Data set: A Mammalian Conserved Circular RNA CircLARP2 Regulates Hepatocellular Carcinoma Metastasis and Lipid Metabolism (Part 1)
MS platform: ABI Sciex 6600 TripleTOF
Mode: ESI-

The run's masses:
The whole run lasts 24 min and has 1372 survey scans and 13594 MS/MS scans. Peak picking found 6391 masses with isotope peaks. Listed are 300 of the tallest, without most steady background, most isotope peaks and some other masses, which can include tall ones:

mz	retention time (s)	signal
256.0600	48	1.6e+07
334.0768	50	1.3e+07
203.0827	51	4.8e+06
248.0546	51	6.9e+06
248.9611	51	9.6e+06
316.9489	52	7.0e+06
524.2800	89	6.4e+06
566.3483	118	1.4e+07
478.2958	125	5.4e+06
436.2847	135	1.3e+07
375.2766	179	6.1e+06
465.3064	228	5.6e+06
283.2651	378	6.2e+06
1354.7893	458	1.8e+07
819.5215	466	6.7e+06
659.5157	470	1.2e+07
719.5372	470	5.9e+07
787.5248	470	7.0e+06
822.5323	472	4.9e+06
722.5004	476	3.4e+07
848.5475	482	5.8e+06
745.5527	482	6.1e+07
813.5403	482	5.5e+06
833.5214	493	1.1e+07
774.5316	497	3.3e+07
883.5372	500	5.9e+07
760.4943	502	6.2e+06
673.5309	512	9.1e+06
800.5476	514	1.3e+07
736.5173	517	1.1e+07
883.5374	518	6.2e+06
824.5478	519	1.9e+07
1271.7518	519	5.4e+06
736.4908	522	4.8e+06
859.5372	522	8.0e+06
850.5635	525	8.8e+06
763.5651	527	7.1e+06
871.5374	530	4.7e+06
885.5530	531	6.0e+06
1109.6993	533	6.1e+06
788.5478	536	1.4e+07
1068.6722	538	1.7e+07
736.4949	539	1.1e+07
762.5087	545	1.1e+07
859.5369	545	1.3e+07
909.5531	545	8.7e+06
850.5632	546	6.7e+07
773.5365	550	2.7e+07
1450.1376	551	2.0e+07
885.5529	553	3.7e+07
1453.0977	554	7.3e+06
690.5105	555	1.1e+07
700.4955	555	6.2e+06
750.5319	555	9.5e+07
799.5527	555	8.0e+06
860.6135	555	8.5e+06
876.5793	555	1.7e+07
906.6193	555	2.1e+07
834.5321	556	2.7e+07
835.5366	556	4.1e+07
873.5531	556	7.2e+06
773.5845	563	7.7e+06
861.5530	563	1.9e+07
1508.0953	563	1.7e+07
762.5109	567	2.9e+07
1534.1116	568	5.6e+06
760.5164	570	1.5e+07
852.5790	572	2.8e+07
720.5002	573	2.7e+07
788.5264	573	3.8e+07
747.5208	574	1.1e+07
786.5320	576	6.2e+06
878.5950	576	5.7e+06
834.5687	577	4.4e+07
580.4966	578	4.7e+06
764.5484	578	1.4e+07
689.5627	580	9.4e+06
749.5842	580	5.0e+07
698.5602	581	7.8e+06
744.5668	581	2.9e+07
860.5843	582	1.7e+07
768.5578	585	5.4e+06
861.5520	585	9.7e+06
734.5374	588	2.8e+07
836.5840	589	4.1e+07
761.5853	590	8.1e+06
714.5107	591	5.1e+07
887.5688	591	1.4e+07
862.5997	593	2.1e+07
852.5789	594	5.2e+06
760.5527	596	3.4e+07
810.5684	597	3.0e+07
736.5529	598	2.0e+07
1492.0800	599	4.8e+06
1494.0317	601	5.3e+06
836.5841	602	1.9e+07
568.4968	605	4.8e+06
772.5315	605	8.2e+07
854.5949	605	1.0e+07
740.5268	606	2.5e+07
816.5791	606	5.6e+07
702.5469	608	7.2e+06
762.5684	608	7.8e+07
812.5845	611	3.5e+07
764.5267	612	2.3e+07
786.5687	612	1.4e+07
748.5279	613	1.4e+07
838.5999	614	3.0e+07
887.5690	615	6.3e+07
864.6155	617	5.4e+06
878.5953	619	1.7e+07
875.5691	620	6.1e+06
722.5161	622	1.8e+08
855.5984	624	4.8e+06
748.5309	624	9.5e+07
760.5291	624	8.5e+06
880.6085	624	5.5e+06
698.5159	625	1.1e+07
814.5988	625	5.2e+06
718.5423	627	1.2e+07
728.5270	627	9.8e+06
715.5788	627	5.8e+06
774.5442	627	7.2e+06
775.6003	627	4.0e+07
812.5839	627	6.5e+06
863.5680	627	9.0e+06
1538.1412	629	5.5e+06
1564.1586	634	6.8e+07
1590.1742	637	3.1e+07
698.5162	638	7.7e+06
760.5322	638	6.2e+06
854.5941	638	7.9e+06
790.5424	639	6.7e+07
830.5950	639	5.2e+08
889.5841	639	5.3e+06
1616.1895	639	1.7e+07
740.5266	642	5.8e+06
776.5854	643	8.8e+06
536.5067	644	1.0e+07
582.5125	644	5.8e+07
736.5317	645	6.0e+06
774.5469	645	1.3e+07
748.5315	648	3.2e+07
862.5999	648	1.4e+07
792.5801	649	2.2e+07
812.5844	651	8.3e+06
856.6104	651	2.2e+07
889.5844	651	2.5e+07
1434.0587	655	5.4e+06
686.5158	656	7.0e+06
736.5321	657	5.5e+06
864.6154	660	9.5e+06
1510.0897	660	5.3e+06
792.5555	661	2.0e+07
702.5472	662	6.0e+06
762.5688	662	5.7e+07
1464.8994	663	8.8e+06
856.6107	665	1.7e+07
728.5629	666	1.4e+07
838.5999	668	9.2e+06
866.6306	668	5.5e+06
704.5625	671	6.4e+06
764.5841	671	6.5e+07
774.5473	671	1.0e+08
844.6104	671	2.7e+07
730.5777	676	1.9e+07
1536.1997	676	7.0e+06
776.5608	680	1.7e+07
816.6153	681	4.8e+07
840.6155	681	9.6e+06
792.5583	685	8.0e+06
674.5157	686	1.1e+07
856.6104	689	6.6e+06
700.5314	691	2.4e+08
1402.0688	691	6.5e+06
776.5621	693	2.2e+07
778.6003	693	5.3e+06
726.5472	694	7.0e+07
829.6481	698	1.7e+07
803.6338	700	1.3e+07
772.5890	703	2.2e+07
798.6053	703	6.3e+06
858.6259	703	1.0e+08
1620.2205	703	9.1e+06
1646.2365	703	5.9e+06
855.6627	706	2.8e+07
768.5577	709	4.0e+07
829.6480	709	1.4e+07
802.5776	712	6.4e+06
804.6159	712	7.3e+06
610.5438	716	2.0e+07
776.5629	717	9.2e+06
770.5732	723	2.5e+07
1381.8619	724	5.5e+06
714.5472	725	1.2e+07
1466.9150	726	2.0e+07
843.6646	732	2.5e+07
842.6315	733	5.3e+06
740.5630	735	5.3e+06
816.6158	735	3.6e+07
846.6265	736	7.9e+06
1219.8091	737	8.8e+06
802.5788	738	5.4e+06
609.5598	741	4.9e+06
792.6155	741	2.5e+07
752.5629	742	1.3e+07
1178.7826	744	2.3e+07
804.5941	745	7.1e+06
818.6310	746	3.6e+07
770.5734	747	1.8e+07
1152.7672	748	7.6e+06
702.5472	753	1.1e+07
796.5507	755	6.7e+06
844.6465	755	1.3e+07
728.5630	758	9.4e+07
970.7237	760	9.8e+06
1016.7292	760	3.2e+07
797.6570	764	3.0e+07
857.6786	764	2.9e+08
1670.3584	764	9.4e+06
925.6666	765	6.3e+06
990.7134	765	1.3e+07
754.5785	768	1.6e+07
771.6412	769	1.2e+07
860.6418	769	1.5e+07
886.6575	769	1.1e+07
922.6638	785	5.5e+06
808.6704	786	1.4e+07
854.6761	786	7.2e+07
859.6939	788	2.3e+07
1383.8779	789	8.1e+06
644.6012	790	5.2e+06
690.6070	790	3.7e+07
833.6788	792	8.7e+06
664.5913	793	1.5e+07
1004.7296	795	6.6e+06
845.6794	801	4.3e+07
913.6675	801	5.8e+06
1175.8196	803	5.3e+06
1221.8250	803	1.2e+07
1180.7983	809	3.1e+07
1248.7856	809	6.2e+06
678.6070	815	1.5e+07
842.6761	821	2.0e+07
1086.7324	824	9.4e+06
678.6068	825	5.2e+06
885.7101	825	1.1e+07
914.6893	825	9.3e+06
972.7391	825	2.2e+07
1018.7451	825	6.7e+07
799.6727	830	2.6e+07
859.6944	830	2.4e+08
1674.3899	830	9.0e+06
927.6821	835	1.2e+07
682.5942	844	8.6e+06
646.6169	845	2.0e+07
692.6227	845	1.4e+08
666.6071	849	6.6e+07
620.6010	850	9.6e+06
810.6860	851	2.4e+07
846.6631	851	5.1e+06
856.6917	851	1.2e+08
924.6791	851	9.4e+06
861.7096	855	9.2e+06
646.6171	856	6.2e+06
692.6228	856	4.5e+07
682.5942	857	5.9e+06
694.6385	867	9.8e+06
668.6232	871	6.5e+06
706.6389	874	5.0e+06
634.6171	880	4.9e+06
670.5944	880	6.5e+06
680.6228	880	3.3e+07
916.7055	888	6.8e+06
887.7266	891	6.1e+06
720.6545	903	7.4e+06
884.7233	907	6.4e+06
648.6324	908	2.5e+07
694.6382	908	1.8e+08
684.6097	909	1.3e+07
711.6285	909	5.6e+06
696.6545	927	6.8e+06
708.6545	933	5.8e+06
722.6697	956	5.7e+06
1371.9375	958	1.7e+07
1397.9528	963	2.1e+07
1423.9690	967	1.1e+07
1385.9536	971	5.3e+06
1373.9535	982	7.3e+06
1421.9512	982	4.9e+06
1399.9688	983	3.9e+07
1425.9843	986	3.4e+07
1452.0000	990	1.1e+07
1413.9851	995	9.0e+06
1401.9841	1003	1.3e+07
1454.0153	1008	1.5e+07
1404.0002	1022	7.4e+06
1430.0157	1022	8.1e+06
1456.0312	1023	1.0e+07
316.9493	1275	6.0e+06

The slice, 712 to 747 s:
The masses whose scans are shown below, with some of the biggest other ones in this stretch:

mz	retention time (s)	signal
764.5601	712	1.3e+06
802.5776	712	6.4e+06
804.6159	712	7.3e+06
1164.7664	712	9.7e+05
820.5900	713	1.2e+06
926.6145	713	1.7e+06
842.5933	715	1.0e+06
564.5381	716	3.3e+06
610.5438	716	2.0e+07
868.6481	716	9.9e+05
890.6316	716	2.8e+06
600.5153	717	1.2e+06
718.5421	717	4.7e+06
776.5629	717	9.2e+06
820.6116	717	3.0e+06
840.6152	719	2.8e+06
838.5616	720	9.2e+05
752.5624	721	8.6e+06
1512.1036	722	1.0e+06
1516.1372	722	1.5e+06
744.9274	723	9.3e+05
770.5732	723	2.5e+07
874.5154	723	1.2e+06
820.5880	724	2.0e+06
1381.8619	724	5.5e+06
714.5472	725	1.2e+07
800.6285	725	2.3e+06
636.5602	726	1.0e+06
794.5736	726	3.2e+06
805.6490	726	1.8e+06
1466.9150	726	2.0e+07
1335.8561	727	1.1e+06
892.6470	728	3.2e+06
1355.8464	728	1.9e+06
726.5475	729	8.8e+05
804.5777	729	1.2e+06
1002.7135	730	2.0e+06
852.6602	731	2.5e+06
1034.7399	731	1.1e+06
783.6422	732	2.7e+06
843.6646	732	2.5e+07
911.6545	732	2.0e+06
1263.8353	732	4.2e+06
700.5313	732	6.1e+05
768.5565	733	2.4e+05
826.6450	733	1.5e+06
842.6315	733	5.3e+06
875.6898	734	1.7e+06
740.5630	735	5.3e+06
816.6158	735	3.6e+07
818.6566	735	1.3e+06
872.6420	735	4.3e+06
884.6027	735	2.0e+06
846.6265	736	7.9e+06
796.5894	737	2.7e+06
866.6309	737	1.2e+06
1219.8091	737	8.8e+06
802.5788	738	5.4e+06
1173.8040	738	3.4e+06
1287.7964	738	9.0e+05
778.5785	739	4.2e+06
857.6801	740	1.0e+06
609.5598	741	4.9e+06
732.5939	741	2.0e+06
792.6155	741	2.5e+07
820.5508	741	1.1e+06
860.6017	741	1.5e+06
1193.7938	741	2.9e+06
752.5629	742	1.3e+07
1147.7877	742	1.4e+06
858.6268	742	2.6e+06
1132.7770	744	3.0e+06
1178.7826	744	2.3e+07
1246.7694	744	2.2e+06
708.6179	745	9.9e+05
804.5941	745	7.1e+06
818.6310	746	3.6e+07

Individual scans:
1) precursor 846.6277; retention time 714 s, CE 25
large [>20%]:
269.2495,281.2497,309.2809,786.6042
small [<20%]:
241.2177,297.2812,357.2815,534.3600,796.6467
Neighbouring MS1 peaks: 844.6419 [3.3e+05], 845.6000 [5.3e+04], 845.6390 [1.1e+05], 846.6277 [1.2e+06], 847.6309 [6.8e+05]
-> [M+HCOO]- of PC 17:0_20:1, C45H88NO8P (rule-based lipid annotation). Double-bond positions are not determined.
Peak formulas, by exact mass:
- 241.2177: C15H29O2-
- 269.2495: C17H33O2-
- 281.2497: C18H33O2-
- 297.2812: C19H37O2-
- 309.2809: C20H37O2-
- 357.2815: C24H37O2-
- 786.6042: C44H85NO8P-

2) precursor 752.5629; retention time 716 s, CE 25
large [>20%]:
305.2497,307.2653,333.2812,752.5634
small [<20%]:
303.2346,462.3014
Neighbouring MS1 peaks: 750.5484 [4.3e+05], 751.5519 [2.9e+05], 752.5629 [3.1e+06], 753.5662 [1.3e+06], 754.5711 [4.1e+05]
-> [M-H]- of PE O-38:4, C43H80NO7P.
Peak formulas, by exact mass:
- 303.2346: C20H31O2-
- 305.2497: C20H33O2-
- 307.2653: C20H35O2-
- 333.2812: C22H37O2-
- 462.3014: C23H45NO6P-
- 752.5634: C43H79NO7P- precursor

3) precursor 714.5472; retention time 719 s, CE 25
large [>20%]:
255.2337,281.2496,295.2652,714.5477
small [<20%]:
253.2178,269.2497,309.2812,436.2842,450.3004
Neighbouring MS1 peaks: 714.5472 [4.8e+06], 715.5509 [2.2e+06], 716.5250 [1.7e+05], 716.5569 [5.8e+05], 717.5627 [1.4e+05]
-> Ion formula C40H77NO7P-; adduct and structure open. Class: Glycerophospholipids.
Peak formulas, by exact mass:
- 253.2178: C16H29O2-
- 255.2337: C16H31O2-
- 269.2497: C17H33O2-
- 281.2496: C18H33O2-
- 295.2652: C19H35O2-
- 309.2812: C20H37O2-
- 436.2842: C21H43NO6P-
- 450.3004: C22H45NO6P-
- 714.5477: C40H77NO7P- precursor

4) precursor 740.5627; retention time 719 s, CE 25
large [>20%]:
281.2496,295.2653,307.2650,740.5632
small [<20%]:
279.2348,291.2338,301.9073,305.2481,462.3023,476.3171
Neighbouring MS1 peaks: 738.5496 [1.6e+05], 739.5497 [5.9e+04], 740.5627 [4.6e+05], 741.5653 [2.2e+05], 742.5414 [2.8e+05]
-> C42H79NO7P-; most likely C42H80NO7P as [M-H]-. No structure assigned. Class: Glycerophospholipids.
Peak formulas, by exact mass:
- 279.2348: C18H31O2-
- 281.2496: C18H33O2-
- 291.2338: C19H31O2-
- 295.2653: C19H35O2-
- 307.2650: C20H35O2-
- 476.3171: C24H47NO6P-
- 740.5632: C42H79NO7P- precursor

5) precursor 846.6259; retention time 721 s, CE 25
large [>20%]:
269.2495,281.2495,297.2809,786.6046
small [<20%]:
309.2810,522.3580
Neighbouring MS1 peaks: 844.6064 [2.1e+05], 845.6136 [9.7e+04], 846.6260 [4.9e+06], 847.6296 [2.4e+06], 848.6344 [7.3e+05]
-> phosphatidylcholine; PC 37:1; C45H88NO8P; [M+HCOO]-.
Peak formulas, by exact mass:
- 269.2495: C17H33O2-
- 281.2495: C18H33O2-
- 297.2809: C19H37O2-
- 309.2810: C20H37O2-
- 522.3580: C26H53NO7P-
- 786.6046: C44H85NO8P-

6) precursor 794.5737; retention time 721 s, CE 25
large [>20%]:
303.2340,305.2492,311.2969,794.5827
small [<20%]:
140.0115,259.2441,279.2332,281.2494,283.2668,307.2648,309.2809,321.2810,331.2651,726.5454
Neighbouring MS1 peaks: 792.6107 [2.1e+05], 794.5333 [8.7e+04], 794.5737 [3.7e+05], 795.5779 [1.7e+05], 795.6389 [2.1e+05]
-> phosphatidylethanolamine; PE 20:0_20:4; C45H82NO8P; [M-H]-. Double-bond positions are not determined.
Peak formulas, by exact mass:
- 140.0115: C2H7NO4P-
- 259.2441: C19H31-
- 279.2332: C18H31O2-
- 281.2494: C18H33O2-
- 303.2340: C20H31O2-
- 305.2492: C20H33O2-
- 307.2648: C20H35O2-
- 309.2809: C20H37O2-
- 311.2969: C20H39O2-
- 321.2810: C21H37O2-
- 331.2651: C22H35O2-
- 726.5454: C41H77NO7P-

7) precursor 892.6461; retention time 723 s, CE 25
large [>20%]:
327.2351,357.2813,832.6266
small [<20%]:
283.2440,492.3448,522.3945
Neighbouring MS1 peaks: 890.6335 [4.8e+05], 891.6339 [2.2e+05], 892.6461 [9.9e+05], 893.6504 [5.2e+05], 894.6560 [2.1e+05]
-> C51H91NO9P-; most likely C50H90NO7P as [M+HCOO]-. No structure assigned. Class: Glycerophospholipids.
Peak formulas, by exact mass:
- 283.2440: C21H31-
- 357.2813: C24H37O2-
- 522.3945: C27H57NO6P-
- 832.6266: C49H87NO7P-

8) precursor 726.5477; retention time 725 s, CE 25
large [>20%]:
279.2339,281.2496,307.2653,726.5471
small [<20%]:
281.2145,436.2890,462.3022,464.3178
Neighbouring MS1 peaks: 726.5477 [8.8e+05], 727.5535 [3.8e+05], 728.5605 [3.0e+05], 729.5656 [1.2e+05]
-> C41H77NO7P-; most likely C41H78NO7P as [M-H]-. No structure assigned. Class: Glycerophospholipids.
Peak formulas, by exact mass:
- 279.2339: C18H31O2-
- 281.2496: C18H33O2-
- 307.2653: C20H35O2-
- 726.5471: C41H77NO7P- precursor

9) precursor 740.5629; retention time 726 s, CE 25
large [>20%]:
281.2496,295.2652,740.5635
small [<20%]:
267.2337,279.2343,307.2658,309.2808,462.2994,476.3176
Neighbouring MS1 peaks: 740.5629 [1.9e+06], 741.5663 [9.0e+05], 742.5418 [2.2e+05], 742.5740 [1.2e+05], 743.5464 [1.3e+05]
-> C42H79NO7P-; most likely C42H80NO7P as [M-H]-. No structure assigned. Class: Glycerophospholipids.
Peak formulas, by exact mass:
- 267.2337: C17H31O2-
- 279.2343: C18H31O2-
- 281.2496: C18H33O2-
- 295.2652: C19H35O2-
- 307.2658: C20H35O2-
- 309.2808: C20H37O2-
- 462.2994: C23H45NO6P-
- 740.5635: C42H79NO7P- precursor

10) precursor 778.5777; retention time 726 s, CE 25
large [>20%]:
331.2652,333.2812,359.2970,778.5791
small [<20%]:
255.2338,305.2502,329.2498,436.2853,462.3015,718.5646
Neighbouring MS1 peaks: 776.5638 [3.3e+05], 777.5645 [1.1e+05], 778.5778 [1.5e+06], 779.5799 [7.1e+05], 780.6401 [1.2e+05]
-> C45H81NO7P-; most likely C45H82NO7P as [M-H]-. No structure assigned. Class: Glycerophospholipids.
Peak formulas, by exact mass:
- 255.2338: C16H31O2-
- 305.2502: C20H33O2-
- 329.2498: C22H33O2-
- 331.2652: C22H35O2-
- 333.2812: C22H37O2-
- 359.2970: C24H39O2-
- 436.2853: C21H43NO6P-
- 462.3015: C23H45NO6P-
- 778.5791: C45H81NO7P- precursor

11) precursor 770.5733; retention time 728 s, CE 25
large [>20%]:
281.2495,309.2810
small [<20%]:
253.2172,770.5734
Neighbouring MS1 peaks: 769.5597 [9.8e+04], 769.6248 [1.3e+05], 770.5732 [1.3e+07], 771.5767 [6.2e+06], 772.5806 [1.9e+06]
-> [M-H]- of PE 18:1_20:1, C43H82NO8P (rule-based lipid annotation). Chain lengths come from the fragments; sn-positions and double-bond positions are open.
Peak formulas, by exact mass:
- 253.2172: C16H29O2-
- 281.2495: C18H33O2-
- 309.2810: C20H37O2-
- 770.5734: C43H81NO8P- precursor

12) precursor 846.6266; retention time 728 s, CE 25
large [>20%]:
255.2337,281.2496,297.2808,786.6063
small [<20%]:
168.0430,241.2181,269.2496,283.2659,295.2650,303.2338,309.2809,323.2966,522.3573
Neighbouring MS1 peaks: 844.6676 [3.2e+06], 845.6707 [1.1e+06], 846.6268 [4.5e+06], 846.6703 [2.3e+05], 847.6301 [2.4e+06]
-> phosphatidylcholine; PC 37:1; C45H88NO8P; [M+HCOO]-.
Peak formulas, by exact mass:
- 168.0430: C4H11NO4P-
- 241.2181: C15H29O2-
- 255.2337: C16H31O2-
- 269.2496: C17H33O2-
- 281.2496: C18H33O2-
- 283.2659: C18H35O2-
- 295.2650: C19H35O2-
- 297.2808: C19H37O2-
- 303.2338: C20H31O2-
- 309.2809: C20H37O2-
- 323.2966: C21H39O2-
- 522.3573: C26H53NO7P-
- 786.6063: C44H85NO8P-

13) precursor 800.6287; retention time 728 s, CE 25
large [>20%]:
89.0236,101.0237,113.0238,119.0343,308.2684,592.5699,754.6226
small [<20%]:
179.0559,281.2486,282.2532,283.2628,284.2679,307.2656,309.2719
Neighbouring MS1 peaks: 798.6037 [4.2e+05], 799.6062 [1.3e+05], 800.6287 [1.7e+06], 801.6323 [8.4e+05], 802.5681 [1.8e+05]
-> Tentative composition C45H86NO10-. Another ion of the same compound would help confirm this.
Peak formulas, by exact mass:
- 113.0238: C5H5O3-
- 179.0559: C6H11O6-
- 281.2486: C18H33O2-
- 307.2656: C20H35O2-
- 592.5699: C38H74NO3-
- 754.6226: C44H84NO8-

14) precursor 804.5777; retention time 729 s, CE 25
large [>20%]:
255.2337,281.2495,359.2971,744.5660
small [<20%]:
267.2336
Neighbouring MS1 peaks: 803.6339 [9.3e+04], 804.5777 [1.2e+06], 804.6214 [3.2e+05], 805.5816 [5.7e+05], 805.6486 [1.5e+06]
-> [M+HCOO]- of PC 34:1, C42H82NO8P.
Peak formulas, by exact mass:
- 255.2337: C16H31O2-
- 267.2336: C17H31O2-
- 281.2495: C18H33O2-
- 359.2971: C24H39O2-

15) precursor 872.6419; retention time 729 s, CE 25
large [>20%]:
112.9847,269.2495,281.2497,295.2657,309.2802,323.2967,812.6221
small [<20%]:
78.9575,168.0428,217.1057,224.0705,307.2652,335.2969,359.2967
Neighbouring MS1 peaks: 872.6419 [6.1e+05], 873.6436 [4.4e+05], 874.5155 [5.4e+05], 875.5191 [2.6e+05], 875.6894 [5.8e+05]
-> Level 3: PC 39:2 | C47H90NO8P | [M+HCOO]-.
Peak formulas, by exact mass:
- 168.0428: C4H11NO4P-
- 224.0705: C7H15NO5P-
- 269.2495: C17H33O2-
- 281.2497: C18H33O2-
- 295.2657: C19H35O2-
- 307.2652: C20H35O2-
- 309.2802: C20H37O2-
- 323.2967: C21H39O2-
- 335.2969: C22H39O2-
- 359.2967: C24H39O2-
- 812.6221: C46H87NO8P-

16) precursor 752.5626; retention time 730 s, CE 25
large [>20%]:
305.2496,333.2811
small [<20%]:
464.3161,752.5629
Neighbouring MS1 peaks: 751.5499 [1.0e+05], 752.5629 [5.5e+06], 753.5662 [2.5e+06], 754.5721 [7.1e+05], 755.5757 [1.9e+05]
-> C43H79NO7P-; most likely C43H80NO7P as [M-H]-. No structure assigned. Class: Glycerophospholipids.
Peak formulas, by exact mass:
- 305.2496: C20H33O2-
- 333.2811: C22H37O2-
- 464.3161: C23H47NO6P-
- 752.5629: C43H79NO7P- precursor

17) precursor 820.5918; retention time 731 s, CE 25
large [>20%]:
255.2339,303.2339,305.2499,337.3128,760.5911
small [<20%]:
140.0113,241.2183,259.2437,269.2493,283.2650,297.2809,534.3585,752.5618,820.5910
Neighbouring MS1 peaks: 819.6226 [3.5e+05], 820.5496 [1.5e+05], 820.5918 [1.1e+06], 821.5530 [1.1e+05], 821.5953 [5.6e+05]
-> Lipid: PE 20:4_22:1 (C47H84NO8P, [M-H]-).
Peak formulas, by exact mass:
- 140.0113: C2H7NO4P-
- 241.2183: C15H29O2-
- 255.2339: C16H31O2-
- 259.2437: C19H31-
- 269.2493: C17H33O2-
- 283.2650: C18H35O2-
- 297.2809: C19H37O2-
- 303.2339: C20H31O2-
- 305.2499: C20H33O2-
- 337.3128: C22H41O2-
- 534.3585: C27H53NO7P-
- 752.5618: C43H79NO7P-
- 820.5910: C47H83NO8P- precursor

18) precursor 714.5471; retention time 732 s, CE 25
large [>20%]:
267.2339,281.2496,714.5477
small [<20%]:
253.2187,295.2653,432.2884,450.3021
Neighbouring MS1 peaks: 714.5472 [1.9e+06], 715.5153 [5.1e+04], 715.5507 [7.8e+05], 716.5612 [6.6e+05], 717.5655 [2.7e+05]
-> C40H77NO7P-; most likely C40H78NO7P as [M-H]-. No structure assigned. Class: Glycerophospholipids.
Peak formulas, by exact mass:
- 253.2187: C16H29O2-
- 267.2339: C17H31O2-
- 281.2496: C18H33O2-
- 295.2653: C19H35O2-
- 714.5477: C40H77NO7P- precursor

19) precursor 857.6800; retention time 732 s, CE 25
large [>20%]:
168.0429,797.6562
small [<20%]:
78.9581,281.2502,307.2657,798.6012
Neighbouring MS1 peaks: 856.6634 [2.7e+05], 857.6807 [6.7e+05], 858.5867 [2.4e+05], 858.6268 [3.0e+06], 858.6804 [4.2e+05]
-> sphingomyelin; SM 42:2;O2; C47H93N2O6P; [M+HCOO]-. Sum composition; the individual chains are not resolved.
Peak formulas, by exact mass:
- 168.0429: C4H11NO4P-
- 281.2502: C18H33O2-
- 307.2657: C20H35O2-
- 797.6562: C46H90N2O6P-

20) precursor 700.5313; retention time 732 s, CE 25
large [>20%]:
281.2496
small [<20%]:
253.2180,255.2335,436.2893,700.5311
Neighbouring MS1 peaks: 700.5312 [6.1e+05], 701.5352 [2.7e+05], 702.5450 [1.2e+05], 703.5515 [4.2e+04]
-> C39H75NO7P-; most likely C39H76NO7P as [M-H]-. No structure assigned. Class: Glycerophospholipids.
Peak formulas, by exact mass:
- 253.2180: C16H29O2-
- 255.2335: C16H31O2-
- 281.2496: C18H33O2-
- 700.5311: C39H75NO7P- precursor

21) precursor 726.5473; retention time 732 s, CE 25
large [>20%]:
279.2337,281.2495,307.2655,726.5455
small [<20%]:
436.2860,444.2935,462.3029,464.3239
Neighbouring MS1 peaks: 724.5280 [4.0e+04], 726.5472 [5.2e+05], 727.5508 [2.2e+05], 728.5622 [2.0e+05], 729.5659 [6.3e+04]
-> C41H77NO7P-; most likely C41H78NO7P as [M-H]-. No structure assigned. Class: Glycerophospholipids.
Peak formulas, by exact mass:
- 279.2337: C18H31O2-
- 281.2495: C18H33O2-
- 307.2655: C20H35O2-
- 436.2860: C21H43NO6P-
- 726.5455: C41H77NO7P- precursor

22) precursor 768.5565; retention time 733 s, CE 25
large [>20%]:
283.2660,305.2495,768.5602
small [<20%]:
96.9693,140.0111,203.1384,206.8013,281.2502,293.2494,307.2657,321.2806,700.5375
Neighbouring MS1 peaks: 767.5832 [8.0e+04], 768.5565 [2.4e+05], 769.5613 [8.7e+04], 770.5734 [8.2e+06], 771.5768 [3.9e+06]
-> Fragments are those of a phosphatidylethanolamine. Mass fits PE 18:0_20:3, C43H80NO8P, as [M-H]-.
Peak formulas, by exact mass:
- 96.9693: H2O4P-
- 281.2502: C18H33O2-
- 283.2660: C18H35O2-
- 293.2494: C19H33O2-
- 305.2495: C20H33O2-
- 307.2657: C20H35O2-
- 321.2806: C21H37O2-
- 768.5602: C43H79NO8P- precursor

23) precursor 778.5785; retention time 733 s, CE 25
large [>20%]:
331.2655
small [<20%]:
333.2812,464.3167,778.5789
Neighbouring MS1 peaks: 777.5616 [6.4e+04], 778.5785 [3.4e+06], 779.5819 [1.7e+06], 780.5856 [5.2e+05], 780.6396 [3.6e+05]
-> [M-H]- of PE O-40:5, C45H82NO7P.
Peak formulas, by exact mass:
- 331.2655: C22H35O2-
- 333.2812: C22H37O2-
- 464.3167: C23H47NO6P-
- 778.5789: C45H81NO7P- precursor

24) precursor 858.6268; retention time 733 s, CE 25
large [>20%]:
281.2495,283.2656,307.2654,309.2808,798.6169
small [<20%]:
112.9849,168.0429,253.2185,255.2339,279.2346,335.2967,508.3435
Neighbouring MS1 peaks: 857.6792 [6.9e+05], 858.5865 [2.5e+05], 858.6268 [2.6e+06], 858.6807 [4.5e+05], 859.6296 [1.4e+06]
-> C47H89NO10P-; most likely C46H88NO8P as [M+HCOO]-. No structure assigned. Class: Glycerophospholipids.
Peak formulas, by exact mass:
- 168.0429: C4H11NO4P-
- 253.2185: C16H29O2-
- 255.2339: C16H31O2-
- 279.2346: C18H31O2-
- 281.2495: C18H33O2-
- 283.2656: C18H35O2-
- 307.2654: C20H35O2-
- 309.2808: C20H37O2-
- 335.2967: C22H39O2-
- 508.3435: C25H51NO7P-
- 798.6169: C46H87O8P-•

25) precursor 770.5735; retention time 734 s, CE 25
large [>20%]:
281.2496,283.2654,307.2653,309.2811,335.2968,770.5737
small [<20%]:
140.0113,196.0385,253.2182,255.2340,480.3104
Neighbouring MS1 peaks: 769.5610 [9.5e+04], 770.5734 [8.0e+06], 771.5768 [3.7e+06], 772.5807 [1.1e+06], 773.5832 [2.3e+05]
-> phosphatidylethanolamine; PE 38:2; C43H82NO8P; [M-H]-.
Peak formulas, by exact mass:
- 140.0113: C2H7NO4P-
- 196.0385: C5H11NO5P-
- 253.2182: C16H29O2-
- 255.2340: C16H31O2-
- 281.2496: C18H33O2-
- 283.2654: C18H35O2-
- 307.2653: C20H35O2-
- 309.2811: C20H37O2-
- 335.2968: C22H39O2-
- 480.3104: C23H47NO7P-
- 770.5737: C43H81NO8P- precursor

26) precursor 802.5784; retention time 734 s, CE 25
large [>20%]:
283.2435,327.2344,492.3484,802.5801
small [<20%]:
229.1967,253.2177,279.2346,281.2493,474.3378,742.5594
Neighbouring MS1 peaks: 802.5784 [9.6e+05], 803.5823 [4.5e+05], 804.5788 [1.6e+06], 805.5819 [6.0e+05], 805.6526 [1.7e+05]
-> C47H81NO7P-; most likely C47H82NO7P as [M-H]-. No structure assigned. Class: Glycerophospholipids.
Peak formulas, by exact mass:
- 229.1967: C17H25-
- 253.2177: C16H29O2-
- 279.2346: C18H31O2-
- 281.2493: C18H33O2-
- 283.2435: C21H31-
- 327.2344: C22H31O2-
- 474.3378: C25H49NO5P-
- 802.5801: C47H81NO7P- precursor

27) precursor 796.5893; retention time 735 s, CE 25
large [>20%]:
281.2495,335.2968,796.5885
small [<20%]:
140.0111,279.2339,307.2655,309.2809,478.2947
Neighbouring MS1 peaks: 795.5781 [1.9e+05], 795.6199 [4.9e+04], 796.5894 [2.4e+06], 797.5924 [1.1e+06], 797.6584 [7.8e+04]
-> The fragments point to phosphatidylethanolamine: PE 18:1_22:2, C45H84NO8P, [M-H]-.
Peak formulas, by exact mass:
- 279.2339: C18H31O2-
- 281.2495: C18H33O2-
- 307.2655: C20H35O2-
- 309.2809: C20H37O2-
- 335.2968: C22H39O2-
- 478.2947: C23H45NO7P-
- 796.5885: C45H83NO8P- precursor

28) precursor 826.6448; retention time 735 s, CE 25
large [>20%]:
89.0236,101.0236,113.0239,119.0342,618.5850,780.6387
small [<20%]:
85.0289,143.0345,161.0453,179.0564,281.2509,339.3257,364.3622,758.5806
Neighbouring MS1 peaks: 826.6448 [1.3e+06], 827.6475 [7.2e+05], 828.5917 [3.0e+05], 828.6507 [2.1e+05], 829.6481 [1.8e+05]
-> Ion formula C47H88NO10-; adduct and structure open.
Peak formulas, by exact mass:
- 85.0289: C4H5O2-
- 113.0239: C5H5O3-
- 143.0345: C6H7O4-
- 161.0453: C6H9O5-
- 179.0564: C6H11O6-
- 618.5850: C40H76NO3-
- 758.5806: C42H80NO10-
- 780.6387: C46H86NO8-

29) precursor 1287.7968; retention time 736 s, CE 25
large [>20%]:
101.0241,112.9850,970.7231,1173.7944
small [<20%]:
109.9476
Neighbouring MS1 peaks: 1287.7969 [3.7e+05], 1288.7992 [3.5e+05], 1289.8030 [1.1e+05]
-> Tentatively CCCCCCCCC=CCCCCCCCCCCCCCC(=O)NC(COC1OC(CO)C(OC2OC(CO)C(O)C(OC3OC(CO)C(O)C(O)C3NC(C)=O)C2O)C(O)C1O)C(O)C=CCCCCCCCCCCCCC or a related isomer (C62H114N2O18, [M+CF3COO]-). Another ion of the same compound would help confirm this.
Peak formulas, by exact mass:
- 101.0241: C4H5O3-
- 112.9850: C2F3O2-

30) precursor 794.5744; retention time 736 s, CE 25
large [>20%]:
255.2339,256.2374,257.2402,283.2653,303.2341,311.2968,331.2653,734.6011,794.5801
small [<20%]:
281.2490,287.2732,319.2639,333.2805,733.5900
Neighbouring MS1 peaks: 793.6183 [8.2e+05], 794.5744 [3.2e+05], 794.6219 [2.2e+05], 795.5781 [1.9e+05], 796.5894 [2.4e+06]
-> Level 3: PE 40:4 | C45H82NO8P | [M-H]-. Only the total of carbons and double bonds is known.
Peak formulas, by exact mass:
- 255.2339: C16H31O2-
- 281.2490: C18H33O2-
- 283.2653: C18H35O2-
- 303.2341: C20H31O2-
- 311.2968: C20H39O2-
- 331.2653: C22H35O2-
- 333.2805: C22H37O2-
- 794.5801: C45H81NO8P- precursor

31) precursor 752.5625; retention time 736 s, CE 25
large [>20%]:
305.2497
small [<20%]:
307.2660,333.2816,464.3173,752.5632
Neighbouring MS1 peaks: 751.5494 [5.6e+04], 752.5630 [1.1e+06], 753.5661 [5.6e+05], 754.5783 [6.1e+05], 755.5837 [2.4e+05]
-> Ion formula C43H79NO7P-; adduct and structure open. Class: Glycerophospholipids.
Peak formulas, by exact mass:
- 305.2497: C20H33O2-
- 307.2660: C20H35O2-
- 333.2816: C22H37O2-
- 464.3173: C23H47NO6P-
- 752.5632: C43H79NO7P- precursor

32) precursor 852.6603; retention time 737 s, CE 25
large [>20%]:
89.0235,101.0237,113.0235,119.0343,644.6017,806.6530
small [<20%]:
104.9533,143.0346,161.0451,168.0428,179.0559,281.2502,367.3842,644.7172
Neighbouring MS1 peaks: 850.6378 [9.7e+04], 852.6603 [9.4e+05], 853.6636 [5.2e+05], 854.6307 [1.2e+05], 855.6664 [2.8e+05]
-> Ion formula C49H90NO10-; adduct and structure open. Class: Sphingolipids.
Peak formulas, by exact mass:
- 143.0346: C6H7O4-
- 161.0451: C6H9O5-
- 179.0559: C6H11O6-
- 281.2502: C18H33O2-
- 644.6017: C42H78NO3-
- 806.6530: C48H88NO8-

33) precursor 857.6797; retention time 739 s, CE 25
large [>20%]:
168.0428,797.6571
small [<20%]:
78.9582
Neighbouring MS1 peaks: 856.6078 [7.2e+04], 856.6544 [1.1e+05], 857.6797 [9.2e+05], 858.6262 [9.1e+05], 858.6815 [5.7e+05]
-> Lipid: SM 42:2;O2 (C47H93N2O6P, [M+HCOO]-).
Peak formulas, by exact mass:
- 168.0428: C4H11NO4P-
- 797.6571: C46H90N2O6P-

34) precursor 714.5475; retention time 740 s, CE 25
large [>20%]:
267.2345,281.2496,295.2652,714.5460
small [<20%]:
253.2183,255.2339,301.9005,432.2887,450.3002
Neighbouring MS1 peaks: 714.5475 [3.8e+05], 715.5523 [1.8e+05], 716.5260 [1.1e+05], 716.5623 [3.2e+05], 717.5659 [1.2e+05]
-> C40H77NO7P-; most likely C40H78NO7P as [M-H]-. No structure assigned. Class: Glycerophospholipids.
Peak formulas, by exact mass:
- 253.2183: C16H29O2-
- 255.2339: C16H31O2-
- 267.2345: C17H31O2-
- 281.2496: C18H33O2-
- 295.2652: C19H35O2-
- 432.2887: C22H43NO5P-
- 450.3002: C22H45NO6P-
- 714.5460: C40H77NO7P- precursor

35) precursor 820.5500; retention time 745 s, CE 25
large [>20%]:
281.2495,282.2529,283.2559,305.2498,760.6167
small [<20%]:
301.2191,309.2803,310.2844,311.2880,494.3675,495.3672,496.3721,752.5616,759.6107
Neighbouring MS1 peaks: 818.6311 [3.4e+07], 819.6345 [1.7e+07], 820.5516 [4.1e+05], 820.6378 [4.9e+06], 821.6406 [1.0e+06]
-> Tentative composition C44H80NNaO9P-. Another ion of the same compound would help confirm this. The spectrum may be mixed.

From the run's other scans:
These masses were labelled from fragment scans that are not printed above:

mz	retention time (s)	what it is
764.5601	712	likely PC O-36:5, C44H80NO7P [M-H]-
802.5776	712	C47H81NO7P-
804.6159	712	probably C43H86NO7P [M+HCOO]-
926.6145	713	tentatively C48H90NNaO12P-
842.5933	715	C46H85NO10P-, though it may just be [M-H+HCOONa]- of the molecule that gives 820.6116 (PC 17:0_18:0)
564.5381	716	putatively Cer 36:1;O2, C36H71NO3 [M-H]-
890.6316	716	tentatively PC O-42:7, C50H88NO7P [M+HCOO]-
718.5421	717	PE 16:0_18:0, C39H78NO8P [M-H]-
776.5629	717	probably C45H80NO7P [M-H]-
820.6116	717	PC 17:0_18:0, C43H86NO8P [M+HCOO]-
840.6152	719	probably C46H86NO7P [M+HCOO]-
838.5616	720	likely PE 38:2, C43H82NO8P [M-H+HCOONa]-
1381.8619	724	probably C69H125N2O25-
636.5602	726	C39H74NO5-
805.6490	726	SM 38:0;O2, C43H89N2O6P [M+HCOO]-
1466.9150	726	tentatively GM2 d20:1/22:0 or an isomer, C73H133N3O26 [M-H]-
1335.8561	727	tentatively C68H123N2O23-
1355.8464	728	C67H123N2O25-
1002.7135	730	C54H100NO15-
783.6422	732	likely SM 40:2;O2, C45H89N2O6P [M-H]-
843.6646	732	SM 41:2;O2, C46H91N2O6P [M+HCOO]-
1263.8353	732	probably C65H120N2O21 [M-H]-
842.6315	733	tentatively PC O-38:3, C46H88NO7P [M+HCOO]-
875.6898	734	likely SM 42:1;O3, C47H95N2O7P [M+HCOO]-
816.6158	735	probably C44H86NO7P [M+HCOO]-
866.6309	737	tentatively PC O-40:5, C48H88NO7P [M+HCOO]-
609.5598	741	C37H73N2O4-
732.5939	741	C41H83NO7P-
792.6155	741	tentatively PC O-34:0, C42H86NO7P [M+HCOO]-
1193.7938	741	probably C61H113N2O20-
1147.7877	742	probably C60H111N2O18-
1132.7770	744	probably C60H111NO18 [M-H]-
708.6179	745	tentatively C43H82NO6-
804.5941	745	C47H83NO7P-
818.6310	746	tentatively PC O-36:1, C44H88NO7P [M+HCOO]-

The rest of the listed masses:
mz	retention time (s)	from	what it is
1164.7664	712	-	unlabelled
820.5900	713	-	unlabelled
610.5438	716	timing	probably [M+HCOO]- of the molecule that gives 564.5381 (putatively Cer 36:1;O2)
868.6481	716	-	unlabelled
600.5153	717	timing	probably [M+Cl]- of the molecule that gives 564.5381 (putatively Cer 36:1;O2)
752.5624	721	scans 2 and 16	PE O-38:4, C43H80NO7P [M-H]-
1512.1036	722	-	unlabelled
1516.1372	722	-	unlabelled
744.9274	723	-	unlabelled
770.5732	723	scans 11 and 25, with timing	probably [M-H]- of the molecule that gives 838.5616 (likely PE 38:2)
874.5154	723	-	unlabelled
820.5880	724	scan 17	PE 20:4_22:1, C47H84NO8P [M-H]-
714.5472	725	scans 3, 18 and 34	probably C40H78NO7P [M-H]-
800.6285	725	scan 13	tentatively C45H86NO10-
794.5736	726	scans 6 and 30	PE 20:0_20:4, C45H82NO8P [M-H]-
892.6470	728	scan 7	probably C50H90NO7P [M+HCOO]-
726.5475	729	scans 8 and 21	probably C41H78NO7P [M-H]-
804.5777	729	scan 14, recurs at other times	PC 34:1, C42H82NO8P [M+HCOO]- (perhaps background, or a peak's tail)
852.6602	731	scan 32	C49H90NO10-
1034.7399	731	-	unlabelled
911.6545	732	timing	probably [M+HCOO+HCOONa]- of the molecule that gives 843.6646 (SM 41:2;O2)
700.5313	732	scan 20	probably C39H76NO7P [M-H]-
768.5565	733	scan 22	PE 18:0_20:3, C43H80NO8P [M-H]-
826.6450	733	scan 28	C47H88NO10-
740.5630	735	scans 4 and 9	probably C42H80NO7P [M-H]-
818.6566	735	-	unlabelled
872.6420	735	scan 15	PC 39:2, C47H90NO8P [M+HCOO]-
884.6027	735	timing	probably [M+HCOO+HCOONa]- of the molecule that gives 816.6158 (C44H86NO7P)
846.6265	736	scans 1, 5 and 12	PC 17:0_20:1, C45H88NO8P [M+HCOO]-
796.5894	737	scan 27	PE 18:1_22:2, C45H84NO8P [M-H]-
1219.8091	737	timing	probably [M+HCOO]- of the molecule that gives 1287.7964 (C62H114N2O18)
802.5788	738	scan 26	probably C47H82NO7P [M-H]-
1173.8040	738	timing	probably [M-H]- of the molecule that gives 1287.7964 (C62H114N2O18)
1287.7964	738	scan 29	tentatively CCCCCCCCC=CCCCCCCCCCCCCCC(=O)NC(COC1OC(CO)C(OC2OC(CO)C(O)C(OC3OC(CO)C(O)C(O)C3NC(C)=O)C2O)C(O)C1O)C(O)C=CCCCCCCCCCCCCC or an isomer, C62H114N2O18 [M+CF3COO]-
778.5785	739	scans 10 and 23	PE O-40:5, C45H82NO7P [M-H]-
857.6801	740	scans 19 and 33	SM 42:2;O2, C47H93N2O6P [M+HCOO]-
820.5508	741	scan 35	tentatively C44H80NNaO9P- (the spectrum may be mixed)
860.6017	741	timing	probably [M+HCOO+HCOONa]- of the molecule that gives 792.6155 (tentatively PC O-34:0)
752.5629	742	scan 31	C43H79NO7P-
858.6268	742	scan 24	probably C46H88NO8P [M+HCOO]-
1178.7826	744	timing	probably [M+HCOO]- of the molecule that gives 1132.7770 (C60H111NO18)
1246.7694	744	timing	probably [M+CF3COO]- of the molecule that gives 1132.7770 (C60H111NO18)

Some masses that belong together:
- At 716 s, 3 masses probably come from one molecule, putatively Cer 36:1;O2 (C36H71NO3): 564.5381 [M-H]-, 610.5438 [M+HCOO]- and 600.5153 [M+Cl]-.
- At 720 s, 2 masses probably come from one molecule, likely PE 38:2 (C43H82NO8P): 838.5616 [M-H+HCOONa]- and 770.5732 [M-H]-.
- At 732 s, 2 masses probably come from one molecule, SM 41:2;O2 (C46H91N2O6P): 843.6646 [M+HCOO]- and 911.6545 [M+HCOO+HCOONa]-.
- At 735 s, 2 masses probably come from one molecule, C44H86NO7P: 816.6158 [M+HCOO]- and 884.6027 [M+HCOO+HCOONa]-.
- At 738 s, 3 masses probably come from one molecule, tentatively CCCCCCCCC=CCCCCCCCCCCCCCC(=O)NC(COC1OC(CO)C(OC2OC(CO)C(O)C(OC3OC(CO)C(O)C(O)C3NC(C)=O)C2O)C(O)C1O)C(O)C=CCCCCCCCCCCCCC or an isomer (C62H114N2O18): 1287.7964 [M+CF3COO]-, 1173.8040 [M-H]- and 1219.8091 [M+HCOO]-.
- At 741 s, 2 masses probably come from one molecule, tentatively PC O-34:0 (C42H86NO7P): 792.6155 [M+HCOO]- and 860.6017 [M+HCOO+HCOONa]-.
- At 744 s, 3 masses probably come from one molecule, C60H111NO18: 1132.7770 [M-H]-, 1178.7826 [M+HCOO]- and 1246.7694 [M+CF3COO]-.